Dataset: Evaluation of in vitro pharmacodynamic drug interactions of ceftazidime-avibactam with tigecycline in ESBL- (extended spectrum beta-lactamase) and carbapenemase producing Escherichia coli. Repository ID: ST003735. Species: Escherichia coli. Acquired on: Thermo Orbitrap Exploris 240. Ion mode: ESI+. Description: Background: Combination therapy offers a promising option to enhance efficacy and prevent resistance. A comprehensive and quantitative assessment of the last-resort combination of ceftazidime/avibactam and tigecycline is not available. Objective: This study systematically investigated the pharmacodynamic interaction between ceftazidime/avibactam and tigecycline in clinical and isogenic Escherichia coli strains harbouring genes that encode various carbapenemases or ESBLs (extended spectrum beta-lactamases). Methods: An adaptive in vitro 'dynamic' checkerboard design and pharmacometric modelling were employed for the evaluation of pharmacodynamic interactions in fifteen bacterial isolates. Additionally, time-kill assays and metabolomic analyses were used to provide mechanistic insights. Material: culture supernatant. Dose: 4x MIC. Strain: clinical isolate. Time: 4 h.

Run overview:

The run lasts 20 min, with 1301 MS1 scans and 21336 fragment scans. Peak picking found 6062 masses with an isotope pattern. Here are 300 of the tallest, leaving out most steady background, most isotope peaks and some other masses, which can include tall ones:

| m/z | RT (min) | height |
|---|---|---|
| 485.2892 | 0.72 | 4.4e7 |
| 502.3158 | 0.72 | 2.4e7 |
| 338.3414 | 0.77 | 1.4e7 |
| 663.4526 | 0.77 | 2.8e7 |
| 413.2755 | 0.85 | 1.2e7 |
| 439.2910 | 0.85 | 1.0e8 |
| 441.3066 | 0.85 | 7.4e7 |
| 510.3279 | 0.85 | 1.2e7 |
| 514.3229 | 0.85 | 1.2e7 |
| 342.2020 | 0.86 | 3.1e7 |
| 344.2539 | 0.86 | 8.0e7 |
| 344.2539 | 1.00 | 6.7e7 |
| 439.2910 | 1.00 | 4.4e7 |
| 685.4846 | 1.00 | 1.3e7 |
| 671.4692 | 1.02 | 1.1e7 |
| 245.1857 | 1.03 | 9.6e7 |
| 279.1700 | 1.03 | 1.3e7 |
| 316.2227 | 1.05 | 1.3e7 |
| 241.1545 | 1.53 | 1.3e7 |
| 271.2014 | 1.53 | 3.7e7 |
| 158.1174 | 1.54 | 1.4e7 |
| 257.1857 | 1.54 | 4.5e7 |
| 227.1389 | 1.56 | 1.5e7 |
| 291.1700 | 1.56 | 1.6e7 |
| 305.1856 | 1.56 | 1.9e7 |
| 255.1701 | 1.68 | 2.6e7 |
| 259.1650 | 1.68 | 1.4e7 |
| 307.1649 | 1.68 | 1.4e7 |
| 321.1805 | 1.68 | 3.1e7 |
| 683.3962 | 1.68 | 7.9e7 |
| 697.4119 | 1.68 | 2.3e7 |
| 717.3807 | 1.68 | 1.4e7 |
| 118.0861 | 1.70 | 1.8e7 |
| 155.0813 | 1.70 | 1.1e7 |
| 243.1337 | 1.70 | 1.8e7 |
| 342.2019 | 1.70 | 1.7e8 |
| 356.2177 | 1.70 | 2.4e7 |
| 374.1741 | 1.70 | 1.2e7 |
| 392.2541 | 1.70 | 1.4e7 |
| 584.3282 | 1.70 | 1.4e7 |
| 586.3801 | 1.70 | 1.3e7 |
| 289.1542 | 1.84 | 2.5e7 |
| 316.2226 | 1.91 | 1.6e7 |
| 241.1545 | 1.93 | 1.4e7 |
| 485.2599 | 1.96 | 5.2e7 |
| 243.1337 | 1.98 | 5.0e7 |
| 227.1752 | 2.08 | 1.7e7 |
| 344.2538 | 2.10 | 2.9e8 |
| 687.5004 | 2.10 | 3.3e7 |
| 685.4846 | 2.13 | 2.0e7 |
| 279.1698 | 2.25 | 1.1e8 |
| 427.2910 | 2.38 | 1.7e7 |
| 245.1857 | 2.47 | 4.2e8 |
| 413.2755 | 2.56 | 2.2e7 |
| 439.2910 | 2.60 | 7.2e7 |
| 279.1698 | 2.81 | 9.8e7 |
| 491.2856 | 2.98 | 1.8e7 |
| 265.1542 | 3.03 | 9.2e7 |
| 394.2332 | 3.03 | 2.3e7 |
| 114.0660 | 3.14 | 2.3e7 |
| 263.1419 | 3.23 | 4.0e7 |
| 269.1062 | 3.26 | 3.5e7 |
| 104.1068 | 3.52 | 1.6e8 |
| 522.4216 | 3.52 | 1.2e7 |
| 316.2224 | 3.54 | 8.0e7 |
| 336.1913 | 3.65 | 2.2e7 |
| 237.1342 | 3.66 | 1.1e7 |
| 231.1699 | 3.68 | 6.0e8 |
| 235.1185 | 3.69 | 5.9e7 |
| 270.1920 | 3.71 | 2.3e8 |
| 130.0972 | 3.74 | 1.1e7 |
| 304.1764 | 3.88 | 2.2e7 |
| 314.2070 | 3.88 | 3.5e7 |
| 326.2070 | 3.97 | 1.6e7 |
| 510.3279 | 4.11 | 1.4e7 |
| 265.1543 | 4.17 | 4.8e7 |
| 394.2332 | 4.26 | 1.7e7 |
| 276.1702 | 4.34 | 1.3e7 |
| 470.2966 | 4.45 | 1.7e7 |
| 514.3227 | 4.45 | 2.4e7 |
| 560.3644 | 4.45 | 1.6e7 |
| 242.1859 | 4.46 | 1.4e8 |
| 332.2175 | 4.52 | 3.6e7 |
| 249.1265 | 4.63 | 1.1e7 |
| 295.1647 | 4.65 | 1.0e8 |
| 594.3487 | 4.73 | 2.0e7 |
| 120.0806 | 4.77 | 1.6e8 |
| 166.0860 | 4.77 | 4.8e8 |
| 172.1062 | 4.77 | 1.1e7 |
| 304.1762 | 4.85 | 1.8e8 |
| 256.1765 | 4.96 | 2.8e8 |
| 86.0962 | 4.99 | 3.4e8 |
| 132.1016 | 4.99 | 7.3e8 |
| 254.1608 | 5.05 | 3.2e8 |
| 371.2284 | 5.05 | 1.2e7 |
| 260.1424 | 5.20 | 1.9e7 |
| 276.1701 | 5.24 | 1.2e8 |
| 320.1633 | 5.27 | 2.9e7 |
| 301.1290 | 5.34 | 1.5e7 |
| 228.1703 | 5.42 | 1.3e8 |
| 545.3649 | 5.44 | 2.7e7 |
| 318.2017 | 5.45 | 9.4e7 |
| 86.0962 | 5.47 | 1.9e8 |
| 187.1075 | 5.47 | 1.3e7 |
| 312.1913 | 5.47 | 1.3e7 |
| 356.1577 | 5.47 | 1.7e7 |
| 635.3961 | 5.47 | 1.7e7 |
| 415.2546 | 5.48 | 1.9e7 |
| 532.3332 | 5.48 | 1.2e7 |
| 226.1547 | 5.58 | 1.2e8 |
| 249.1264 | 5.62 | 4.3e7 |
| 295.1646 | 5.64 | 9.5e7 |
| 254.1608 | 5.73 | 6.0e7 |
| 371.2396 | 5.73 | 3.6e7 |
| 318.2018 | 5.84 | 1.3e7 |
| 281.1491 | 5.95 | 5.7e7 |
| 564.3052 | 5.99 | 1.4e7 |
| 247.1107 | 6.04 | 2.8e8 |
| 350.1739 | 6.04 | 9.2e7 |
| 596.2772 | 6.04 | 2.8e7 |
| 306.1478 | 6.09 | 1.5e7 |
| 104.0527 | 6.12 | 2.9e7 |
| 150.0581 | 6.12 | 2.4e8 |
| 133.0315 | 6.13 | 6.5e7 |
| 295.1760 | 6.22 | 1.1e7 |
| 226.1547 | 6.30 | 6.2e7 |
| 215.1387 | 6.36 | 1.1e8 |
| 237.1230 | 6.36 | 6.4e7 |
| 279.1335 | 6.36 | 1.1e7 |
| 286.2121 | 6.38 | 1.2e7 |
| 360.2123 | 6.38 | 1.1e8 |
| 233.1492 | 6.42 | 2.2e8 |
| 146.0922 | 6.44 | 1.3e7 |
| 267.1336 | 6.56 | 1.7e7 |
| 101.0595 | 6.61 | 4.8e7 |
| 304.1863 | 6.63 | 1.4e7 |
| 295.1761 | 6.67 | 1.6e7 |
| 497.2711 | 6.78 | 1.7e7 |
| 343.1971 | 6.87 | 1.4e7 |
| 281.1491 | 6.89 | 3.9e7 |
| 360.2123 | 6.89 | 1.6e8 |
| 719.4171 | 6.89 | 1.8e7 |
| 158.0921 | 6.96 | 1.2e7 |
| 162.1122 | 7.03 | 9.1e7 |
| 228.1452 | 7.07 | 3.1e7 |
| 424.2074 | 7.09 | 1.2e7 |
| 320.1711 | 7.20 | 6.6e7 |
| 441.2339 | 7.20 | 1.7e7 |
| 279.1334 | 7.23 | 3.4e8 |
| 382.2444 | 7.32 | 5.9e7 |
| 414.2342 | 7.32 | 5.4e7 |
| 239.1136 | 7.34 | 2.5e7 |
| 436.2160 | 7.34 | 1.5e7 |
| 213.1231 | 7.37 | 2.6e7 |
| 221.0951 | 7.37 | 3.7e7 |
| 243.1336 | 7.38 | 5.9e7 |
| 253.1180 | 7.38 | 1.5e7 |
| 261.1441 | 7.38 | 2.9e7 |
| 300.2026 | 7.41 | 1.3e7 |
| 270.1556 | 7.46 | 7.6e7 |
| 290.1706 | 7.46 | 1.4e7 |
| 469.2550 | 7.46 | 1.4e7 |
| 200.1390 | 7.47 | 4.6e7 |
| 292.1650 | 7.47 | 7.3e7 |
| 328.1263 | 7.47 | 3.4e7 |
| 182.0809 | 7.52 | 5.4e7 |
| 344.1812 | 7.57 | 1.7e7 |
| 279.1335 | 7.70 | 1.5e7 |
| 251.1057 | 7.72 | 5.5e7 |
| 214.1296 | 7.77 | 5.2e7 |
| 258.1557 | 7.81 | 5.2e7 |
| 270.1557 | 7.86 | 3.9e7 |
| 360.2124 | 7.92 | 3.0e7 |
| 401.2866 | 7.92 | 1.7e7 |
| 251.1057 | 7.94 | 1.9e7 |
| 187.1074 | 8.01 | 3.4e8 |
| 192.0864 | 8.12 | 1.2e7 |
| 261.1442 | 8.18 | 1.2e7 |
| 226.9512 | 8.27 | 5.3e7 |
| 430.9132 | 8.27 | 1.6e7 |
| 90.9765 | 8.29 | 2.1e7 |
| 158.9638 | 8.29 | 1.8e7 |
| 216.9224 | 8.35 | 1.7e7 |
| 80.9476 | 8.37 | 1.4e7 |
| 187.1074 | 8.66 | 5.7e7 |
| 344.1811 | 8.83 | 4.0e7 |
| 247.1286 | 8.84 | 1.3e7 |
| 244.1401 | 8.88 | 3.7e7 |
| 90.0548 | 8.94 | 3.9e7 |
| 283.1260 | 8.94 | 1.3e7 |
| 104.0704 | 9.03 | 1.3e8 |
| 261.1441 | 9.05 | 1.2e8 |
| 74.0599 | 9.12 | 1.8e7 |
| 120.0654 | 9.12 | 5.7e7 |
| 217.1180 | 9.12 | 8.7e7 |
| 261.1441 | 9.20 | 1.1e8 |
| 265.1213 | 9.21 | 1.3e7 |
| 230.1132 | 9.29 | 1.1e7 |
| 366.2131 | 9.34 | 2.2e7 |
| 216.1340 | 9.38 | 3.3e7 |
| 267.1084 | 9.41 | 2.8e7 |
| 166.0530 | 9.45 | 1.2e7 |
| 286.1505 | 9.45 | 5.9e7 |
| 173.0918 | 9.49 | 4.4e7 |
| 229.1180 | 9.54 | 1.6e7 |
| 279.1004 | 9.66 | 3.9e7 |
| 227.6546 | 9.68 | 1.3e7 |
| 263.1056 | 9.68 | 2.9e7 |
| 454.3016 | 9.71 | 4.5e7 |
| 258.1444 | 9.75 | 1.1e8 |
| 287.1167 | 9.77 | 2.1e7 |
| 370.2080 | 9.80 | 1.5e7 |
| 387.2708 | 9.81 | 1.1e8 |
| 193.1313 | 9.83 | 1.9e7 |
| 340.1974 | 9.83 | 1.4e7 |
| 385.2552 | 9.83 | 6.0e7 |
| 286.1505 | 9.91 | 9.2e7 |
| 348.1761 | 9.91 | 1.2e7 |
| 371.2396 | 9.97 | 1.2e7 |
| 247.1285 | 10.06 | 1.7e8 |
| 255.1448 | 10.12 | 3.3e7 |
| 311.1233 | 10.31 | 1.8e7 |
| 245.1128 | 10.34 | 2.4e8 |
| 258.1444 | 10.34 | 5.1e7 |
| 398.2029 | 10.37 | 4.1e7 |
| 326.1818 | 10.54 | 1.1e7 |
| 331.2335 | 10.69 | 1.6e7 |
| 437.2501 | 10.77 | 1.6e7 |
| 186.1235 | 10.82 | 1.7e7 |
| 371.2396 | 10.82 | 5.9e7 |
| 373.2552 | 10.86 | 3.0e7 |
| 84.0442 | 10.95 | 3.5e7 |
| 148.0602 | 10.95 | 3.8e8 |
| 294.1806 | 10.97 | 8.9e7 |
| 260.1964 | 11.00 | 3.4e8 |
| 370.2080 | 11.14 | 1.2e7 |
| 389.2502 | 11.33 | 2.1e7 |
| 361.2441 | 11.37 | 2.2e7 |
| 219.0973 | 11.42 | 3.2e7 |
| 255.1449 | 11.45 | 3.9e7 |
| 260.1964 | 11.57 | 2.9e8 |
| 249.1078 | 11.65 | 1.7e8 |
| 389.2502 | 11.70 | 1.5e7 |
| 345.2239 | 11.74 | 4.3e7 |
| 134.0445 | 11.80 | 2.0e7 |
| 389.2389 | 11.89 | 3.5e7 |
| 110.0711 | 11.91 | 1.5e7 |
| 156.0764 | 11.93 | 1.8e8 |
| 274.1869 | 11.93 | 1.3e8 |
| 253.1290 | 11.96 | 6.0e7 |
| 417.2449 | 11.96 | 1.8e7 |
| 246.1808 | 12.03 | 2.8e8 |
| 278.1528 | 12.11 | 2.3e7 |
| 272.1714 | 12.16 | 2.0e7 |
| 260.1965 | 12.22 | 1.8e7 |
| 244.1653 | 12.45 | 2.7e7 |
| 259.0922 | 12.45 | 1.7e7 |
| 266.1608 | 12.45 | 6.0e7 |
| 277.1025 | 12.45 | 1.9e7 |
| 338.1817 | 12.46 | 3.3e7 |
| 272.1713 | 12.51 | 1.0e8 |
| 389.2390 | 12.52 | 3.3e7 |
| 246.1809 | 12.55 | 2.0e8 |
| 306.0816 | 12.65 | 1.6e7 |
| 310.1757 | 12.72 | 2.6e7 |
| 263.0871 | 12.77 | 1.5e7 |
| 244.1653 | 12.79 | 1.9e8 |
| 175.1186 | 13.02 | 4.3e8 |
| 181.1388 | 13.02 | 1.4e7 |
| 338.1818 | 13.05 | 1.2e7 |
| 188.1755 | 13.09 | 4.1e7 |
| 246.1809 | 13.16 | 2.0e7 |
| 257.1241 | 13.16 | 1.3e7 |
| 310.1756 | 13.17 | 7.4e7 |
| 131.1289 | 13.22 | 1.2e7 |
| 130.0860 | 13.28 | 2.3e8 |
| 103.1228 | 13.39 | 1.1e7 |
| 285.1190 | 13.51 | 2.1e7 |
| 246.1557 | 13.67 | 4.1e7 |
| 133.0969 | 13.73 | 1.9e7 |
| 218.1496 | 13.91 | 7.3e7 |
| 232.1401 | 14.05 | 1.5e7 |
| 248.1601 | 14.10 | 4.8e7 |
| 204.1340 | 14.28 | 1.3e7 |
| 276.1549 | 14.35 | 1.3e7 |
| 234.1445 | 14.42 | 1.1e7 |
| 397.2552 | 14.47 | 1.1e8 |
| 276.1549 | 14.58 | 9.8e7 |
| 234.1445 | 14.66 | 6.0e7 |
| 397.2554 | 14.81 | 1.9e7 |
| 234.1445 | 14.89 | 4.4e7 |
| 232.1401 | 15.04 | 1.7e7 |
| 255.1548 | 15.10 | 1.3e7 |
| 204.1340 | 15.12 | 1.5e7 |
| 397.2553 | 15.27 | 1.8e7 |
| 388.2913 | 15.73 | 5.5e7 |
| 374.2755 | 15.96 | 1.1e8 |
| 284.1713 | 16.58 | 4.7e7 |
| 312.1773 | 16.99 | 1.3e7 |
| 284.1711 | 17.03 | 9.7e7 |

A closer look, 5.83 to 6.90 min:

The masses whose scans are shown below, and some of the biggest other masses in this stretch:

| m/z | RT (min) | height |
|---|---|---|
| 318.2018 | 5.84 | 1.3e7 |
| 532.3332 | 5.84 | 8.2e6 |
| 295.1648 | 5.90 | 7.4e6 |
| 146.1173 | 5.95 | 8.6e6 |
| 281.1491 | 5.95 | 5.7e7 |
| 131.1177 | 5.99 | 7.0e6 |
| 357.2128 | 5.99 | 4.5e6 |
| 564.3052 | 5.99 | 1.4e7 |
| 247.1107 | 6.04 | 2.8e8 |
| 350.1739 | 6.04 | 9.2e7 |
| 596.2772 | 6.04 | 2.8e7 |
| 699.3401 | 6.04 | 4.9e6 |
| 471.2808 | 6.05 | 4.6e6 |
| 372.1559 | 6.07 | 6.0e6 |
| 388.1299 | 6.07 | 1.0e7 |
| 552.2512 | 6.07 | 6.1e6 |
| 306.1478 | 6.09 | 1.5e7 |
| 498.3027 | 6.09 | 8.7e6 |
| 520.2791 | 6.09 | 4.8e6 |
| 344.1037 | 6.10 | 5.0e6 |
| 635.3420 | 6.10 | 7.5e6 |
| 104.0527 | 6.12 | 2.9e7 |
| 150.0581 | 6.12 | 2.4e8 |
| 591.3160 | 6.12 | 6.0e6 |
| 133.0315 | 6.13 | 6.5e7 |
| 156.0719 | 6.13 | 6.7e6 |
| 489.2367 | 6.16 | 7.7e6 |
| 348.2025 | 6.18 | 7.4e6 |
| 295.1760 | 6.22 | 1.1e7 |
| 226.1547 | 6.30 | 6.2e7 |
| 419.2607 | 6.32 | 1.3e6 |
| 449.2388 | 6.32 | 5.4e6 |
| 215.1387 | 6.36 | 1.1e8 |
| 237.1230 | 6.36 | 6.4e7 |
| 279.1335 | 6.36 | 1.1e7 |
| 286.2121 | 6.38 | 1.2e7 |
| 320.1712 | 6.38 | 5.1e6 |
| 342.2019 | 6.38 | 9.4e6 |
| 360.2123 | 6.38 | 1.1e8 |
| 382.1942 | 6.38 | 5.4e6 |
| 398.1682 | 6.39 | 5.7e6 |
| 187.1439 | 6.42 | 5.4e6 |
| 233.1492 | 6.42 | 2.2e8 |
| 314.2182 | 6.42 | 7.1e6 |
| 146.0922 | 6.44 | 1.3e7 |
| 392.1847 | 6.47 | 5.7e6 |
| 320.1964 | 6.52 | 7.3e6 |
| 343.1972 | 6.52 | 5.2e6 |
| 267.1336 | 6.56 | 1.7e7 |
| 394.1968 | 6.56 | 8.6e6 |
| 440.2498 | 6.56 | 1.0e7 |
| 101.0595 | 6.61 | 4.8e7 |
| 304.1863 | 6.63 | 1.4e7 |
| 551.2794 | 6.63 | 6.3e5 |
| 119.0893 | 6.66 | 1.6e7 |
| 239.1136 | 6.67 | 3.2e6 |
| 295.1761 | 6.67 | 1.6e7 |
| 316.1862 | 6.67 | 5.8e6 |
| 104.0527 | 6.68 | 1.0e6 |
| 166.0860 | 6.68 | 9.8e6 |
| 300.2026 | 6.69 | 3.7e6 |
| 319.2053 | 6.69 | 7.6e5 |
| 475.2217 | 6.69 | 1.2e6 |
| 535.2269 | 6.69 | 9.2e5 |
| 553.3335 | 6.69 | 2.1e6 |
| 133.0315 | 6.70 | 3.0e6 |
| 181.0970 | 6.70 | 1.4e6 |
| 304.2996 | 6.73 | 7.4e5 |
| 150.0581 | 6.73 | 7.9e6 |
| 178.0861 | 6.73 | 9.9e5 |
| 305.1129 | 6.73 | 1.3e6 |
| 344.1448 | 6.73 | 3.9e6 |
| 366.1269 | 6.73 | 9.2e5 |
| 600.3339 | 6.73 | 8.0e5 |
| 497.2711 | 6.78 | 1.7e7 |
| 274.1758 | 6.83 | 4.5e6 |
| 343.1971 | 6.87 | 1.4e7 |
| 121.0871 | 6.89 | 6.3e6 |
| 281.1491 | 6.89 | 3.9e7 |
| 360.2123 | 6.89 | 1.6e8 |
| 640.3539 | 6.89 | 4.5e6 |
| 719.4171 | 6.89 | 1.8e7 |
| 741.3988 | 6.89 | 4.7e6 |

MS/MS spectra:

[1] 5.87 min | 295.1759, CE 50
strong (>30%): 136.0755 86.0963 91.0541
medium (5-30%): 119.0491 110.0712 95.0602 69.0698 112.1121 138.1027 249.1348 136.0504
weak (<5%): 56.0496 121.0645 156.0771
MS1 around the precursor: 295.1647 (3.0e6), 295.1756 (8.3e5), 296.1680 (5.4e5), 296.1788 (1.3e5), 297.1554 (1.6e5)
Best ion formula, uncertain: C14H23N4O3+. The spectrum may be mixed.
Peaks: m/z 249.1348 C12H17N4O2+ (C2H6O lost); m/z 138.1027 C7H12N3+ (C7H11NO3 lost); m/z 136.0755 C8H10NO+ (C6H13N3O2 lost); m/z 136.0504 C6H6N3O+ (C8H17NO2 lost); m/z 119.0491 C8H7O+ (C6H16N4O2 lost); m/z 112.1121 C7H14N+ (C7H9N3O3 lost); m/z 110.0712 C5H8N3+ (C9H15NO3 lost); m/z 95.0602 C5H7N2+; m/z 91.0541 C7H7+; m/z 86.0963 C5H12N+; m/z 69.0698 C5H9+; m/z 56.0496 C3H6N+

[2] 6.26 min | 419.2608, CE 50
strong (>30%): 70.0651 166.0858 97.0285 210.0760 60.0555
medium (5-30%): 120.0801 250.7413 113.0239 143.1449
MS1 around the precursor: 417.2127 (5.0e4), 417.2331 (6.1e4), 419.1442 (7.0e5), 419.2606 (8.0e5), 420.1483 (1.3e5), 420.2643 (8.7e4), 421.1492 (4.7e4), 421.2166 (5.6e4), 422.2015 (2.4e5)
Formula only (level 4): C17H34N6O6, [M+H]+.
Peaks: m/z 210.0760 C10H12NO4+; m/z 166.0858 C9H12NO2+; m/z 120.0801 C8H10N+; m/z 113.0239 C5H5O3+; m/z 97.0285 C5H5O2+; m/z 70.0651 C4H8N+

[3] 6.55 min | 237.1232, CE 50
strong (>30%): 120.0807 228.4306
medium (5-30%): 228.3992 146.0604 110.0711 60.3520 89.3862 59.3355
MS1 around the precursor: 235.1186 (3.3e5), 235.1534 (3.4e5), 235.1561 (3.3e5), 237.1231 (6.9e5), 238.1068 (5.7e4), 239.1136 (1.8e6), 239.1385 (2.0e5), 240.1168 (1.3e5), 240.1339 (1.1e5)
C12H17N2O3+; most likely C12H16N2O3 as [M+H]+. No structure assigned. Some main peaks are unassigned, so the spectrum may be mixed.

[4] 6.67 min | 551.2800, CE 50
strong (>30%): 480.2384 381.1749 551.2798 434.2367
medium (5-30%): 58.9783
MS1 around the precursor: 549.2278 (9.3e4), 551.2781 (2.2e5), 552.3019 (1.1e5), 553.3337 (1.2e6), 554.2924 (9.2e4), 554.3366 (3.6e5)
C23H40N6NaO8+; most likely C23H40N6O8 as [M+Na]+. No structure assigned.

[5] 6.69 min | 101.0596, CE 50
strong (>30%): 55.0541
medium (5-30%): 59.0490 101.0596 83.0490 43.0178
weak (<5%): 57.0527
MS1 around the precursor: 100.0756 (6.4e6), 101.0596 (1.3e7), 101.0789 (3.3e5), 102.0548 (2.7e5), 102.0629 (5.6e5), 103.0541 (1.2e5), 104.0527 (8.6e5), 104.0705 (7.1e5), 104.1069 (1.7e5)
Composition C5H9O2+; not identified further.
Peaks: m/z 101.0596 precursor; m/z 83.0490 C5H7O+ (H2O lost); m/z 59.0490 C3H7O+ (C2H2O lost); m/z 55.0541 C4H7+ (CH2O2 lost); m/z 43.0178 C2H3O+ (C3H6O lost)

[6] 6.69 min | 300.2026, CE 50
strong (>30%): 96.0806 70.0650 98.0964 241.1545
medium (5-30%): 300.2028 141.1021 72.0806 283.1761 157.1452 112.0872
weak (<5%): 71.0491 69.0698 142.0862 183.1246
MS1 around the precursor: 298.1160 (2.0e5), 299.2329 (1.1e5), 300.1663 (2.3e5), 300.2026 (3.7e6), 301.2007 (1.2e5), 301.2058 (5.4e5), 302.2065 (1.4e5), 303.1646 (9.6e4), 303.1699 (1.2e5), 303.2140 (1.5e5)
C13H26N5O3+; most likely C13H25N5O3 as [M+H]+. No structure assigned.
Peaks: m/z 300.2028 precursor; m/z 283.1761 C13H23N4O3+ (NH3 lost); m/z 241.1545 C12H21N2O3+ (CH5N3 lost); m/z 183.1246 C8H15N4O+ (C5H11NO2 lost); m/z 157.1452 C7H17N4+ (C6H9NO3 lost); m/z 142.0862 C7H12NO2+ (C6H14N4O lost); m/z 141.1021 C7H13N2O+ (C6H13N3O2 lost); m/z 112.0872 C5H10N3+ (C8H16N2O3 lost); m/z 98.0964 C6H12N+; m/z 96.0806 C6H10N+; m/z 72.0806 C4H10N+; m/z 71.0491 C4H7O+; m/z 70.0650 C4H8N+; m/z 69.0698 C5H9+

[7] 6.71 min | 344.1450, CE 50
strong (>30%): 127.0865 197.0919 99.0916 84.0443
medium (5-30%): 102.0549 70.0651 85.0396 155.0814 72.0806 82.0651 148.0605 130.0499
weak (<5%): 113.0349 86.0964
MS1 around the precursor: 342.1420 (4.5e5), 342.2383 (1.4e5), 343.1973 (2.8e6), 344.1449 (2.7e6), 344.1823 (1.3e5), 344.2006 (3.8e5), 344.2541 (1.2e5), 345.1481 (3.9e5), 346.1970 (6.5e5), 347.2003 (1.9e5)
C14H22N3O7+; most likely C14H21N3O7 as [M+H]+. No structure assigned.
Peaks: m/z 197.0919 C9H13N2O3+ (C5H9NO4 lost); m/z 155.0814 C7H11N2O2+ (C7H11NO5 lost); m/z 148.0605 C5H10NO4+ (C9H12N2O3 lost); m/z 130.0499 C5H8NO3+; m/z 127.0865 C6H11N2O+; m/z 113.0349 C4H5N2O2+; m/z 102.0549 C4H8NO2+; m/z 99.0916 C5H11N2+; m/z 85.0396 C3H5N2O+; m/z 84.0443 C4H6NO+; m/z 82.0651 C5H8N+; m/z 72.0806 C4H10N+; m/z 70.0651 C4H8N+

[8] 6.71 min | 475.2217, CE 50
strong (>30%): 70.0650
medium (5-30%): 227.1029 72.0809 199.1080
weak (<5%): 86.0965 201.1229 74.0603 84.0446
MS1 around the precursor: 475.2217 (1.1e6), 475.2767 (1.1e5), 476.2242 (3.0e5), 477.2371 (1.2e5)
Composition C20H35N4O7S+; not identified further. Class: Polypeptides.
Peaks: m/z 227.1029 C10H15N2O4+; m/z 201.1229 C9H17N2O3+; m/z 199.1080 C9H15N2O3+; m/z 86.0965 C5H12N+; m/z 72.0809 C4H10N+; m/z 70.0650 C4H8N+

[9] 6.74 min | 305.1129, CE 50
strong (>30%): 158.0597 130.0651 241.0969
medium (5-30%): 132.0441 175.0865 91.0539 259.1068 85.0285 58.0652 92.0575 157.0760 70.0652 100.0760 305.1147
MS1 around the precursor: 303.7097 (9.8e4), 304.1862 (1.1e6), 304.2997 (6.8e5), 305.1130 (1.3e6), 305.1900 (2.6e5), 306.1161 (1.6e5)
C15H17N2O5+; most likely C15H16N2O5 as [M+H]+. No structure assigned.
Peaks: m/z 305.1147 precursor; m/z 259.1068 C14H15N2O3+ (CH2O2 lost); m/z 241.0969 C14H13N2O2+ (CH2O2 + H2O lost); m/z 175.0865 C10H11N2O+ (C5H6O4 lost); m/z 158.0597 C10H8NO+ (C5H9NO4 lost); m/z 157.0760 C10H9N2+ (C5H8O5 lost); m/z 132.0441 C8H6NO+ (C7H11NO4 lost); m/z 130.0651 C9H8N+ (C6H9NO5 lost); m/z 100.0760 C5H10NO+; m/z 91.0539 C7H7+; m/z 85.0285 C4H5O2+; m/z 70.0652 C4H8N+; m/z 58.0652 C3H8N+

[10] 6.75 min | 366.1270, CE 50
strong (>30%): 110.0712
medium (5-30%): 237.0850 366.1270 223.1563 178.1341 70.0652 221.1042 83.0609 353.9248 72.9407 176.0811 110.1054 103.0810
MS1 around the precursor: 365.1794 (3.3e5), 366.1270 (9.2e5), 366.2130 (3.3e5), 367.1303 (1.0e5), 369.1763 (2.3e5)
Appears at about the same time as scan 7, and together they fit one molecule, C14H21N3O7, as [M+H]+ there and [M+Na]+ here. That would make the ion C14H21N3NaO7+.
Peaks: m/z 366.1270 precursor; m/z 237.0850 C9H14N2NaO4+ (C5H7NO3 lost); m/z 223.1563 C13H21NO2+•; m/z 178.1341 C10H16N3+ (C4H5NaO7 lost); m/z 176.0811 C9H10N3O+ (C5H11NaO6 lost); m/z 110.0712 C5H8N3+; m/z 83.0609 C4H7N2+; m/z 70.0652 C4H8N+

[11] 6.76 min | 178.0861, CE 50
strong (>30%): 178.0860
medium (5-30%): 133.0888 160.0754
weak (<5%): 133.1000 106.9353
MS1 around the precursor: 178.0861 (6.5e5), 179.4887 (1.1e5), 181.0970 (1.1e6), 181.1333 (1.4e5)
C10H12NO2+; most likely C10H11NO2 as [M+H]+. No structure assigned.
Possible structures for C10H11NO2 [M+H]+ (probability): 26% 4-(5-methyl-3-pyridinyl)but-3-enoic acid, Cc1cncc(C=CCC(=O)O)c1; 74% none of these
Peaks: m/z 178.0860 precursor; m/z 160.0754 C10H10NO+ (H2O lost)

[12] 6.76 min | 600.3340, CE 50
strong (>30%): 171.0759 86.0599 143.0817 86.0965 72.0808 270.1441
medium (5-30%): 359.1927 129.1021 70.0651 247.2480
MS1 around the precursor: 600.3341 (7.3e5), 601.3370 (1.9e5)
C26H46N7O9+; most likely C26H45N7O9 as [M+H]+. No structure assigned.
Peaks: m/z 359.1927 C15H27N4O6+; m/z 270.1441 C12H20N3O4+; m/z 247.2480 C12H31N4O+; m/z 171.0759 C7H11N2O3+; m/z 143.0817 C6H11N2O2+; m/z 129.1021 C6H13N2O+; m/z 86.0965 C5H12N+; m/z 86.0599 C4H8NO+; m/z 72.0808 C4H10N+; m/z 70.0651 C4H8N+

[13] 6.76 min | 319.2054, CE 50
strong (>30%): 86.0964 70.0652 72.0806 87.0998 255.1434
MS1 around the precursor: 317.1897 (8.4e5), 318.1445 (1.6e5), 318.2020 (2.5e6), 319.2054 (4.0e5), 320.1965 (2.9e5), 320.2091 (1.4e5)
C14H28N3O5+; most likely C14H27N3O5 as [M+H]+. No structure assigned. What was isolated is the M+1 isotope of that ion.

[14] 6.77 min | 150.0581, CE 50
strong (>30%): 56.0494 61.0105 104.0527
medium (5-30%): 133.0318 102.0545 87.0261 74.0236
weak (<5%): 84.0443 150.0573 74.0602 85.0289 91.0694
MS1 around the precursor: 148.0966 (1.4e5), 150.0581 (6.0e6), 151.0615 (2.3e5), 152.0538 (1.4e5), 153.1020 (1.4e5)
[M+H]+ of Methionine (C5H11NO2S); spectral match. CSCCC(N)C(=O)O Regioisomers cannot be ruled out by MS2.
Peaks: m/z 150.0573 precursor; m/z 133.0318 C5H9O2S+ (NH3 lost); m/z 104.0527 C4H10NS+ (CH2O2 lost); m/z 102.0545 C4H8NO2+ (CH4S lost); m/z 87.0261 C4H7S+ (CH5NO2 lost); m/z 85.0289 C4H5O2+; m/z 84.0443 C4H6NO+; m/z 74.0602 C3H8NO+ (C2H4OS lost); m/z 74.0236 C2H4NO2+ (C3H8S lost); m/z 61.0105 C2H5S+ (C3H7NO2 lost); m/z 56.0494 C3H6N+ (C2H6O2S lost)

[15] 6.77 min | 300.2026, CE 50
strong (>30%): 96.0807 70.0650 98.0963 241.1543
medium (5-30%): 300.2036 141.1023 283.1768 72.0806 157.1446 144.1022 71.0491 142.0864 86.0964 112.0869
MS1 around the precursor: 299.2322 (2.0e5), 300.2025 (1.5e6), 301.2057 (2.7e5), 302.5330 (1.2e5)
C13H26N5O3+; most likely C13H25N5O3 as [M+H]+. No structure assigned. Class: Carboxylic acids and derivatives.
Peaks: m/z 300.2036 precursor; m/z 283.1768 C13H23N4O3+ (NH3 lost); m/z 241.1543 C12H21N2O3+ (CH5N3 lost); m/z 157.1446 C7H17N4+ (C6H9NO3 lost); m/z 144.1022 C7H14NO2+ (C6H12N4O lost); m/z 142.0864 C7H12NO2+ (C6H14N4O lost); m/z 141.1023 C7H13N2O+ (C6H13N3O2 lost); m/z 112.0869 C5H10N3+ (C8H16N2O3 lost); m/z 98.0963 C6H12N+; m/z 96.0807 C6H10N+; m/z 86.0964 C5H12N+; m/z 72.0806 C4H10N+; m/z 71.0491 C4H7O+; m/z 70.0650 C4H8N+

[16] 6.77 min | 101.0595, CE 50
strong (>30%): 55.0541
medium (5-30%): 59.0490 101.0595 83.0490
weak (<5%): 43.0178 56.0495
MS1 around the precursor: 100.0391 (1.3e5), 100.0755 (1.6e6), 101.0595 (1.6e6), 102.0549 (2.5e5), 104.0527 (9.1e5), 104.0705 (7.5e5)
C5H9O2+; most likely C5H8O2 as [M+H]+. No structure assigned.
Possible structures for C5H8O2 [M+H]+ (probability): 44% 5-valerolactone, O=C1CCCCO1; 5% Gamma-Valerolactone, CC1CCC(=O)O1; 51% none of these
Peaks: m/z 101.0595 precursor; m/z 83.0490 C5H7O+ (H2O lost); m/z 59.0490 C3H7O+ (C2H2O lost); m/z 55.0541 C4H7+ (CH2O2 lost); m/z 43.0178 C2H3O+ (C3H6O lost)

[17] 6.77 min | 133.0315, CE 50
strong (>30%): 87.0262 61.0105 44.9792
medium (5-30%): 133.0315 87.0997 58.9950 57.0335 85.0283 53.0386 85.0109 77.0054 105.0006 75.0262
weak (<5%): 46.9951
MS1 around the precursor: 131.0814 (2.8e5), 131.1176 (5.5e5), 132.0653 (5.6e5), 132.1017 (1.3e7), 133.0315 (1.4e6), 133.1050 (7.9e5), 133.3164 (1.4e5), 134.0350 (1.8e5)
Composition C5H9O2S+; not identified further.
Peaks: m/z 133.0315 precursor; m/z 105.0006 C3H5O2S+ (C2H4 lost); m/z 87.0262 C4H7S+ (CH2O2 lost); m/z 85.0283 C4H5O2+ (CH4S lost); m/z 85.0109 C4H5S+ (CH4O2 lost); m/z 77.0054 C2H5OS+ (C3H4O lost); m/z 75.0262 C3H7S+ (C2H2O2 lost); m/z 61.0105 C2H5S+ (C3H4O2 lost); m/z 58.9950 C2H3S+ (C3H6O2 lost); m/z 57.0335 C3H5O+ (C2H4OS lost); m/z 53.0386 C4H5+ (CH4O2S lost); m/z 44.9792 CHS+ (C4H8O2 lost)

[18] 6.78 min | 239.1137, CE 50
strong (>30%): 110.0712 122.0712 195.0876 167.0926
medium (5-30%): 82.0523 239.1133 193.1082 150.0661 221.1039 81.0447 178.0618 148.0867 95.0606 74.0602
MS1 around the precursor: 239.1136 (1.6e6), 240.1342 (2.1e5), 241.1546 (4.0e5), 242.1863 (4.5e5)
Composition C10H15N4O3+; not identified further. Class: Carboxylic acids and derivatives. Possibly formed in the source.
Peaks: m/z 239.1133 precursor; m/z 221.1039 C10H13N4O2+ (H2O lost); m/z 195.0876 C8H11N4O2+ (C2H4O lost); m/z 193.1082 C9H13N4O+ (CH2O2 lost); m/z 178.0618 C8H8N3O2+ (C2H7NO lost); m/z 167.0926 C7H11N4O+ (C3H4O2 lost); m/z 150.0661 C7H8N3O+ (C3H7NO2 lost); m/z 148.0867 C8H10N3+ (C2H5NO3 lost); m/z 122.0712 C6H8N3+ (C4H7NO3 lost); m/z 110.0712 C5H8N3+ (C5H7NO3 lost); m/z 95.0606 C5H7N2+ (C5H8N2O3 lost); m/z 81.0447 C4H5N2+ (C6H10N2O3 lost); m/z 74.0602 C3H8NO+ (C7H7N3O2 lost)

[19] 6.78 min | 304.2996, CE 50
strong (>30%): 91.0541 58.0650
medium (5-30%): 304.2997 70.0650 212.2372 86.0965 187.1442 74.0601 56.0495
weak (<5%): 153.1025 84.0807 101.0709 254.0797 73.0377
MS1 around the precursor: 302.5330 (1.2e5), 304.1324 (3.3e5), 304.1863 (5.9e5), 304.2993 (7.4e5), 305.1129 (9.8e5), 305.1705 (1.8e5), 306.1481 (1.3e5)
Benzododecinium, CCCCCCCCCCCC[N+](C)(C)Cc1ccccc1 or a close isomer (C21H38N, [M]+).
Peaks: m/z 304.2997 precursor; m/z 212.2372 C14H30N+ (C7H8 lost); m/z 91.0541 C7H7+; m/z 86.0965 C5H12N+; m/z 70.0650 C4H8N+; m/z 58.0650 C3H8N+; m/z 56.0495 C3H6N+

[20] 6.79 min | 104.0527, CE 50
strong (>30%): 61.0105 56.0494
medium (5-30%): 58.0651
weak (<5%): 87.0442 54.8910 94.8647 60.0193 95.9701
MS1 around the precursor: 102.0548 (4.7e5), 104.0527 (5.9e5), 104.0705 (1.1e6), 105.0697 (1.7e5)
Composition C4H10NS+; not identified further. Possibly formed in the source.
Peaks: m/z 61.0105 C2H5S+ (C2H5N lost); m/z 58.0651 C3H8N+ (CH2S lost); m/z 56.0494 C3H6N+ (CH4S lost)

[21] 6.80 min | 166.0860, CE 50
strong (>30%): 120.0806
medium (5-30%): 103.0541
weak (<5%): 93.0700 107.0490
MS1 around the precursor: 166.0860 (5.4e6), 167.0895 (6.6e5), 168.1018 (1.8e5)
Level 2: Phenylalanine | C9H11NO2 | [M+H]+ | NC(Cc1ccccc1)C(=O)O No standard was run, so an isomer is possible.
Peaks: m/z 120.0806 C8H10N+ (CH2O2 lost); m/z 107.0490 C7H7O+ (C2H5NO lost); m/z 103.0541 C8H7+ (CH5NO2 lost); m/z 93.0700 C7H9+ (C2H3NO2 lost)

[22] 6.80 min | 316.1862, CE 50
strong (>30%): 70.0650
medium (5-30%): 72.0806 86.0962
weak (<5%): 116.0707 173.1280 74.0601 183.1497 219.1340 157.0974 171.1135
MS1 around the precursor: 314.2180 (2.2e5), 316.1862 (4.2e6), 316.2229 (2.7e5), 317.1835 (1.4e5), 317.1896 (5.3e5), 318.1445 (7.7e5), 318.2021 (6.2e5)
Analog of Pro-ile (CCC(C)C(NC(=O)C1CCCN1)C(=O)O); mass difference +87.0320, +C3H5NO2. That gives C14H25N3O5 ([M+H]+). Treat the relationship as a lead only.
Peaks: m/z 219.1340 C9H19N2O4+ (C5H7NO lost); m/z 183.1497 C10H19N2O+ (C4H7NO4 lost); m/z 173.1280 C8H17N2O2+ (C6H9NO3 lost); m/z 171.1135 C8H15N2O2+ (C6H11NO3 lost); m/z 157.0974 C7H13N2O2+ (C7H13NO3 lost); m/z 116.0707 C5H10NO2+; m/z 86.0962 C5H12N+; m/z 72.0806 C4H10N+; m/z 70.0650 C4H8N+

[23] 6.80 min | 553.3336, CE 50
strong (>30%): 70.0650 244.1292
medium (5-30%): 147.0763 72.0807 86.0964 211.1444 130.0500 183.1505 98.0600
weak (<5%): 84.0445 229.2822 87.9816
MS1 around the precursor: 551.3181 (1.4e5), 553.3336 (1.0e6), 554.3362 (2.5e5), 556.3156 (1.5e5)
[M+H]+ of C26H44N6O7; a weak lead is CC(C)CC(N)C(=O)N1CCCC1C(=O)NC(C(=O)N1CCCC1C(=O)NC(CCC(N)=O)C(=O)O)C(C)C or something close to it.
Peaks: m/z 244.1292 C10H18N3O4+; m/z 211.1444 C11H19N2O2+; m/z 147.0763 C5H11N2O3+; m/z 130.0500 C5H8NO3+; m/z 98.0600 C5H8NO+; m/z 86.0964 C5H12N+; m/z 72.0807 C4H10N+; m/z 70.0650 C4H8N+

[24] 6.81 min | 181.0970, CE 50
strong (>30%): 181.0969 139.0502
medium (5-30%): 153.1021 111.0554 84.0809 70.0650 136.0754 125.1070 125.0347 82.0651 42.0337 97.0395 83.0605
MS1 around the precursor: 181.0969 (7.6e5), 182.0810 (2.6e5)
Composition C9H13N2O2+; not identified further.
Peaks: m/z 181.0969 precursor; m/z 153.1021 C8H13N2O+ (CO lost); m/z 139.0502 C6H7N2O2+ (C3H6 lost); m/z 136.0754 C8H10NO+ (CH3NO lost); m/z 125.1070 C7H13N2+ (C2O2 lost); m/z 125.0347 C5H5N2O2+ (C4H8 lost); m/z 111.0554 C5H7N2O+ (C4H6O lost); m/z 97.0395 C4H5N2O+ (C5H8O lost); m/z 84.0809 C5H10N+ (C4H3NO2 lost); m/z 83.0605 C4H7N2+ (C5H6O2 lost); m/z 82.0651 C5H8N+ (C4H5NO2 lost); m/z 70.0650 C4H8N+ (C5H5NO2 lost); m/z 42.0337 C2H4N+ (C7H9NO2 lost)

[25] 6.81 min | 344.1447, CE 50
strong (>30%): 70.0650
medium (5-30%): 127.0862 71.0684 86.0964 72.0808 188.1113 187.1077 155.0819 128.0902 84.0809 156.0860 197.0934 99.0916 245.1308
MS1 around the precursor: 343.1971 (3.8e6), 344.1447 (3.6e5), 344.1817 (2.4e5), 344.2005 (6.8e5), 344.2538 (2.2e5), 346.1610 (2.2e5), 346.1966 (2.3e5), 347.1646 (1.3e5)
C14H22N3O7+; most likely C14H21N3O7 as [M+H]+. No structure assigned. The spectrum may be mixed.
Peaks: m/z 187.1077 C8H15N2O3+ (C6H7NO4 lost); m/z 155.0819 C7H11N2O2+ (C7H11NO5 lost); m/z 127.0862 C6H11N2O+; m/z 99.0916 C5H11N2+; m/z 86.0964 C5H12N+; m/z 84.0809 C5H10N+; m/z 72.0808 C4H10N+; m/z 70.0650 C4H8N+

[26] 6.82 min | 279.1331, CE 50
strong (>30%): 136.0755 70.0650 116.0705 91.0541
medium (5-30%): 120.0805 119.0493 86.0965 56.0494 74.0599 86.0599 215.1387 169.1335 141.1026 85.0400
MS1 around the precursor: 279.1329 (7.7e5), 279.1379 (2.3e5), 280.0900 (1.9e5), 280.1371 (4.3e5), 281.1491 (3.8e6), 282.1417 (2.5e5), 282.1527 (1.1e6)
Level 3: C14H18N2O4 | [M+H]+ | tyrosyl-proline or isomer | NC(Cc1ccc(O)cc1)C(=O)N1CCCC1C(=O)O.
Peaks: m/z 136.0755 C8H10NO+ (C6H9NO3 lost); m/z 120.0805 C8H10N+ (C6H9NO4 lost); m/z 119.0493 C8H7O+ (C6H12N2O3 lost); m/z 116.0705 C5H10NO2+ (C9H9NO2 lost); m/z 91.0541 C7H7+ (C7H12N2O4 lost); m/z 86.0965 C5H12N+ (C9H7NO4 lost); m/z 70.0650 C4H8N+

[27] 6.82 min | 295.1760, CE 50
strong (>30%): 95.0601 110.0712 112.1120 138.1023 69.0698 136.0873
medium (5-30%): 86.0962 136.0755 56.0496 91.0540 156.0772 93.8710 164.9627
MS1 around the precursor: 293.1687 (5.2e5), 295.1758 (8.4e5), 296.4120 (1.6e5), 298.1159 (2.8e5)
C14H23N4O3+; most likely C14H22N4O3 as [M+H]+. No structure assigned.
Peaks: m/z 156.0772 C6H10N3O2+ (C8H13NO lost); m/z 138.1023 C7H12N3+ (C7H11NO3 lost); m/z 136.0873 C7H10N3+ (C7H13NO3 lost); m/z 136.0755 C8H10NO+ (C6H13N3O2 lost); m/z 112.1120 C7H14N+ (C7H9N3O3 lost); m/z 110.0712 C5H8N3+ (C9H15NO3 lost); m/z 95.0601 C5H7N2+; m/z 91.0540 C7H7+; m/z 86.0962 C5H12N+; m/z 69.0698 C5H9+; m/z 56.0496 C3H6N+

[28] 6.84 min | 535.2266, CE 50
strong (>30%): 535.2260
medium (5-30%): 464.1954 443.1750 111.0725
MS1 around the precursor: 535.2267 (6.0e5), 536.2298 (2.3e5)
Composition C22H36KN6O7+; not identified further. This ion alone may not settle the call.

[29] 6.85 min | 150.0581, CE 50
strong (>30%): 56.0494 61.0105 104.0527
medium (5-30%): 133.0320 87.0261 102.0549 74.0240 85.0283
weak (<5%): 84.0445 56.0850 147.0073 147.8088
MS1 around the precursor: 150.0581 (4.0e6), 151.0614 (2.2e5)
Methionine, C5H11NO2S, [M+H]+, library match (level 2). SMILES O=C(O)C(N)CCSC.
Peaks: m/z 133.0320 C5H9O2S+ (NH3 lost); m/z 104.0527 C4H10NS+ (CH2O2 lost); m/z 102.0549 C4H8NO2+ (CH4S lost); m/z 87.0261 C4H7S+ (CH5NO2 lost); m/z 85.0283 C4H5O2+; m/z 84.0445 C4H6NO+; m/z 74.0240 C2H4NO2+ (C3H8S lost); m/z 61.0105 C2H5S+ (C3H7NO2 lost); m/z 56.0494 C3H6N+ (C2H6O2S lost)

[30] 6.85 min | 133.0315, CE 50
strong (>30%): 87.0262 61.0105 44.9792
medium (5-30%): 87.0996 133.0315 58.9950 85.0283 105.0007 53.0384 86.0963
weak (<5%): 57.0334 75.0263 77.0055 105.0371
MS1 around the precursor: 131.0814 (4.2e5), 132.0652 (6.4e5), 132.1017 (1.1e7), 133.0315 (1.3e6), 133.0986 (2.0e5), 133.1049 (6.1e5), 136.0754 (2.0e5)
Composition C5H9O2S+; not identified further.
Peaks: m/z 133.0315 precursor; m/z 105.0371 C4H9OS+ (CO lost); m/z 105.0007 C3H5O2S+ (C2H4 lost); m/z 87.0262 C4H7S+ (CH2O2 lost); m/z 85.0283 C4H5O2+ (CH4S lost); m/z 77.0055 C2H5OS+ (C3H4O lost); m/z 75.0263 C3H7S+ (C2H2O2 lost); m/z 61.0105 C2H5S+ (C3H4O2 lost); m/z 58.9950 C2H3S+ (C3H6O2 lost); m/z 57.0334 C3H5O+ (C2H4OS lost); m/z 53.0384 C4H5+ (CH4O2S lost); m/z 44.9792 CHS+ (C4H8O2 lost)

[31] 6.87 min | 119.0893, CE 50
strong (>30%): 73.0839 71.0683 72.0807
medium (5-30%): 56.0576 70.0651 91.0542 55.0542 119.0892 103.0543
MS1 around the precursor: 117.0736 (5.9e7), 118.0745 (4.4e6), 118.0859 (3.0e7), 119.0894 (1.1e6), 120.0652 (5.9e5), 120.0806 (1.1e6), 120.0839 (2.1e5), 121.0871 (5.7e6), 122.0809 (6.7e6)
Composition C5H12NO2+; not identified further. What was isolated is the M+1 isotope of that ion.

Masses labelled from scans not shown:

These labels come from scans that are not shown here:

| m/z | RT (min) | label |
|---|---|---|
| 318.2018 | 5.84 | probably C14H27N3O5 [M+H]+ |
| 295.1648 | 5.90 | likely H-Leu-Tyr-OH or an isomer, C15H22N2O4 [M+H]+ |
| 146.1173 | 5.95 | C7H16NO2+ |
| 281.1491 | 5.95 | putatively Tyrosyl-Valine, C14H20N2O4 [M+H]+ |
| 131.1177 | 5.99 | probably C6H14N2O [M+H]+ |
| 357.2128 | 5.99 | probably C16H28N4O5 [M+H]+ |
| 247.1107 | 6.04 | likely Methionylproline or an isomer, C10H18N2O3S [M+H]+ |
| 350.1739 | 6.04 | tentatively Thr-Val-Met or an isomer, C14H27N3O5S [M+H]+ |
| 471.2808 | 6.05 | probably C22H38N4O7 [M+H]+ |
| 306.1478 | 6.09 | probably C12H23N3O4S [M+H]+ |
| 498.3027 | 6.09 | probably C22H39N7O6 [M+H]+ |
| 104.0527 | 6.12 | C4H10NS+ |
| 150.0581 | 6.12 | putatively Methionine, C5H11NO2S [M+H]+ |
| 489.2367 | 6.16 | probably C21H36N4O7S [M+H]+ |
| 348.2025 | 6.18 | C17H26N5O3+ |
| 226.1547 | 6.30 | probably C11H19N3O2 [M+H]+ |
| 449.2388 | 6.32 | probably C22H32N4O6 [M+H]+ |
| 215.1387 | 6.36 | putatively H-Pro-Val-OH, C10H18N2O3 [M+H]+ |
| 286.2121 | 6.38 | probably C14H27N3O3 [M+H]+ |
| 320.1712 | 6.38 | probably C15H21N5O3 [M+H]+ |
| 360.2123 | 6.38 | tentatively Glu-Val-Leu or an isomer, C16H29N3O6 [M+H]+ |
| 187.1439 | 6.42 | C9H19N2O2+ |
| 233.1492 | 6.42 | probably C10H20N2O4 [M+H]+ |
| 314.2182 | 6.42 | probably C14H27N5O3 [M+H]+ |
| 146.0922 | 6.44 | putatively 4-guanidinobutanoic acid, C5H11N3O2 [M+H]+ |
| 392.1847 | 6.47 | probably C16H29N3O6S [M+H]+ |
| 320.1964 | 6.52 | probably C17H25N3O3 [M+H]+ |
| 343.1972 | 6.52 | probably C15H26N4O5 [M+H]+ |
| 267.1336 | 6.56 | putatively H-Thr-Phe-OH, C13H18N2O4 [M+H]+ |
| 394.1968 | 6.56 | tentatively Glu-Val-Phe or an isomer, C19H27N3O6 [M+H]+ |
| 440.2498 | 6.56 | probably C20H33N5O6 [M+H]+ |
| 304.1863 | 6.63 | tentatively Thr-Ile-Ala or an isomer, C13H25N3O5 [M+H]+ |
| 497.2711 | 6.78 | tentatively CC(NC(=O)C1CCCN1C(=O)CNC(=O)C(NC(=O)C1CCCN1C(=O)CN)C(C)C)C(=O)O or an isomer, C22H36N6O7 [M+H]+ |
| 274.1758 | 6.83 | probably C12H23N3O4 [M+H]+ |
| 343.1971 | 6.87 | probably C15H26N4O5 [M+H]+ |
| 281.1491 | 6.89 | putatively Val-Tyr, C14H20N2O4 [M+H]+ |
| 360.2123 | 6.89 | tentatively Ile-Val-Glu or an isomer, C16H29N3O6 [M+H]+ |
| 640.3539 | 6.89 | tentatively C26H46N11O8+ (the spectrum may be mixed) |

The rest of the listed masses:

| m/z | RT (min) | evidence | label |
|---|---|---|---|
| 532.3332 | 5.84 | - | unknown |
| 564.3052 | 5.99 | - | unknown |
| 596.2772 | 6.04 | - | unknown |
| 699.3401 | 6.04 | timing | probably [2M+H]+ of the molecule that gives 350.1739 (tentatively Thr-Val-Met or an isomer) |
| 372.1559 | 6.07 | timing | probably [M+Na]+ of the molecule that gives 350.1739 (tentatively Thr-Val-Met or an isomer) |
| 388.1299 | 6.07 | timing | probably [M+K]+ of the molecule that gives 350.1739 (tentatively Thr-Val-Met or an isomer) |
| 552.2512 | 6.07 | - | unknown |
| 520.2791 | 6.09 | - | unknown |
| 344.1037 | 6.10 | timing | probably [M+K]+ of the molecule that gives 306.1478 (C12H23N3O4S) |
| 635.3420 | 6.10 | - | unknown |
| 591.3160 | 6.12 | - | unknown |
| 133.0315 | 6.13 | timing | probably [M+H-NH3]+ of the molecule that gives 150.0581 (putatively Methionine) |
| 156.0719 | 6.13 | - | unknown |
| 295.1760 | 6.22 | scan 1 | tentatively C14H23N4O3+ (the spectrum may be mixed) |
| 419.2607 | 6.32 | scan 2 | probably C17H34N6O6 [M+H]+ |
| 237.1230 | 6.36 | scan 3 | probably C12H16N2O3 [M+H]+ (the spectrum may be mixed) |
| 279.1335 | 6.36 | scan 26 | tentatively tyrosyl-proline or an isomer, C14H18N2O4 [M+H]+ |
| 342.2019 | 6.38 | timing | probably [M+H-H2O]+ of the molecule that gives 360.2123 (tentatively Glu-Val-Leu or an isomer) |
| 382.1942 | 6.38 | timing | probably [M+Na]+ of the molecule that gives 360.2123 (tentatively Glu-Val-Leu or an isomer) |
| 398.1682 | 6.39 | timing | probably [M+K]+ of the molecule that gives 360.2123 (tentatively Glu-Val-Leu or an isomer) |
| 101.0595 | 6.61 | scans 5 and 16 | probably C5H8O2 [M+H]+ |
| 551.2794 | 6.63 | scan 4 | probably C23H40N6O8 [M+Na]+ |
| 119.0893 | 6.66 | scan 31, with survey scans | probably an isotope peak of 118.0860 |
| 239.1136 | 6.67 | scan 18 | C10H15N4O3+ |
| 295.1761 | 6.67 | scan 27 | probably C14H22N4O3 [M+H]+ |
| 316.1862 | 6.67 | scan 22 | probably C14H25N3O5 [M+H]+ |
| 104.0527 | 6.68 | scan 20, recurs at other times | C4H10NS+ (perhaps background, or a peak's tail) |
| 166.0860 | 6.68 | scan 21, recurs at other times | putatively Phenylalanine, C9H11NO2 [M+H]+ (perhaps background, or a peak's tail) |
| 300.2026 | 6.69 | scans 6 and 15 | probably C13H25N5O3 [M+H]+ |
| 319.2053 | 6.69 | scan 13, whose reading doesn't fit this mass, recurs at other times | unknown (perhaps background, or a peak's tail) |
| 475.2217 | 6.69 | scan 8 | C20H35N4O7S+ |
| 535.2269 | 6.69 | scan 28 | probably C22H36KN6O7+ |
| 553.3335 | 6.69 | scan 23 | tentatively CC(C)CC(N)C(=O)N1CCCC1C(=O)NC(C(=O)N1CCCC1C(=O)NC(CCC(N)=O)C(=O)O)C(C)C or an isomer, C26H44N6O7 [M+H]+ |
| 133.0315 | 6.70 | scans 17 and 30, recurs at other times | C5H9O2S+ (perhaps background, or a peak's tail) |
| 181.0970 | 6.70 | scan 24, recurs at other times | C9H13N2O2+ (perhaps background, or a peak's tail) |
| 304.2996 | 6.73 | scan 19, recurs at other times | Benzododecinium or an isomer, C21H38N [M]+, usually a lab contaminant (perhaps background, or a peak's tail) |
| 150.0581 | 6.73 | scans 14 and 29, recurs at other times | putatively Methionine, C5H11NO2S [M+H]+ (perhaps background, or a peak's tail) |
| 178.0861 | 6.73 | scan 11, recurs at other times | probably C10H11NO2 [M+H]+ (perhaps background, or a peak's tail) |
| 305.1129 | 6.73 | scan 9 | probably C15H16N2O5 [M+H]+ |
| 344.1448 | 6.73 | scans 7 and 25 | probably C14H21N3O7 [M+H]+ |
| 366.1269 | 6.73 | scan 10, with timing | probably [M+Na]+ of the molecule that gives 344.1448 (C14H21N3O7) |
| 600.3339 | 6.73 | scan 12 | probably C26H45N7O9 [M+H]+ |
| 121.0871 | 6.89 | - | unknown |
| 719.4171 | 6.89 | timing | probably [2M+H]+ of the molecule that gives 360.2123 (tentatively Ile-Val-Glu or an isomer) |
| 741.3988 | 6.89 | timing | probably [2M+Na]+ of the molecule that gives 360.2123 (tentatively Ile-Val-Glu or an isomer) |

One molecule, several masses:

- At 6.04 min, 4 masses probably come from one molecule, tentatively Thr-Val-Met or an isomer (C14H27N3O5S): 350.1739 [M+H]+, 372.1559 [M+Na]+, 388.1299 [M+K]+ and 699.3401 [2M+H]+.
- At 6.09 min, 2 masses probably come from one molecule, C12H23N3O4S: 306.1478 [M+H]+ and 344.1037 [M+K]+.
- At 6.12 min, 2 masses probably come from one molecule, putatively Methionine (C5H11NO2S): 150.0581 [M+H]+ and 133.0315 [M+H-NH3]+.
- At 6.38 min, 4 masses probably come from one molecule, tentatively Glu-Val-Leu or an isomer (C16H29N3O6): 360.2123 [M+H]+, 382.1942 [M+Na]+, 398.1682 [M+K]+ and 342.2019 [M+H-H2O]+.
- At 6.73 min, 2 masses probably come from one molecule, C14H21N3O7: 344.1448 [M+H]+ and 366.1269 [M+Na]+.
- At 6.89 min, 3 masses probably come from one molecule, tentatively Ile-Val-Glu or an isomer (C16H29N3O6): 360.2123 [M+H]+, 719.4171 [2M+H]+ and 741.3988 [2M+Na]+.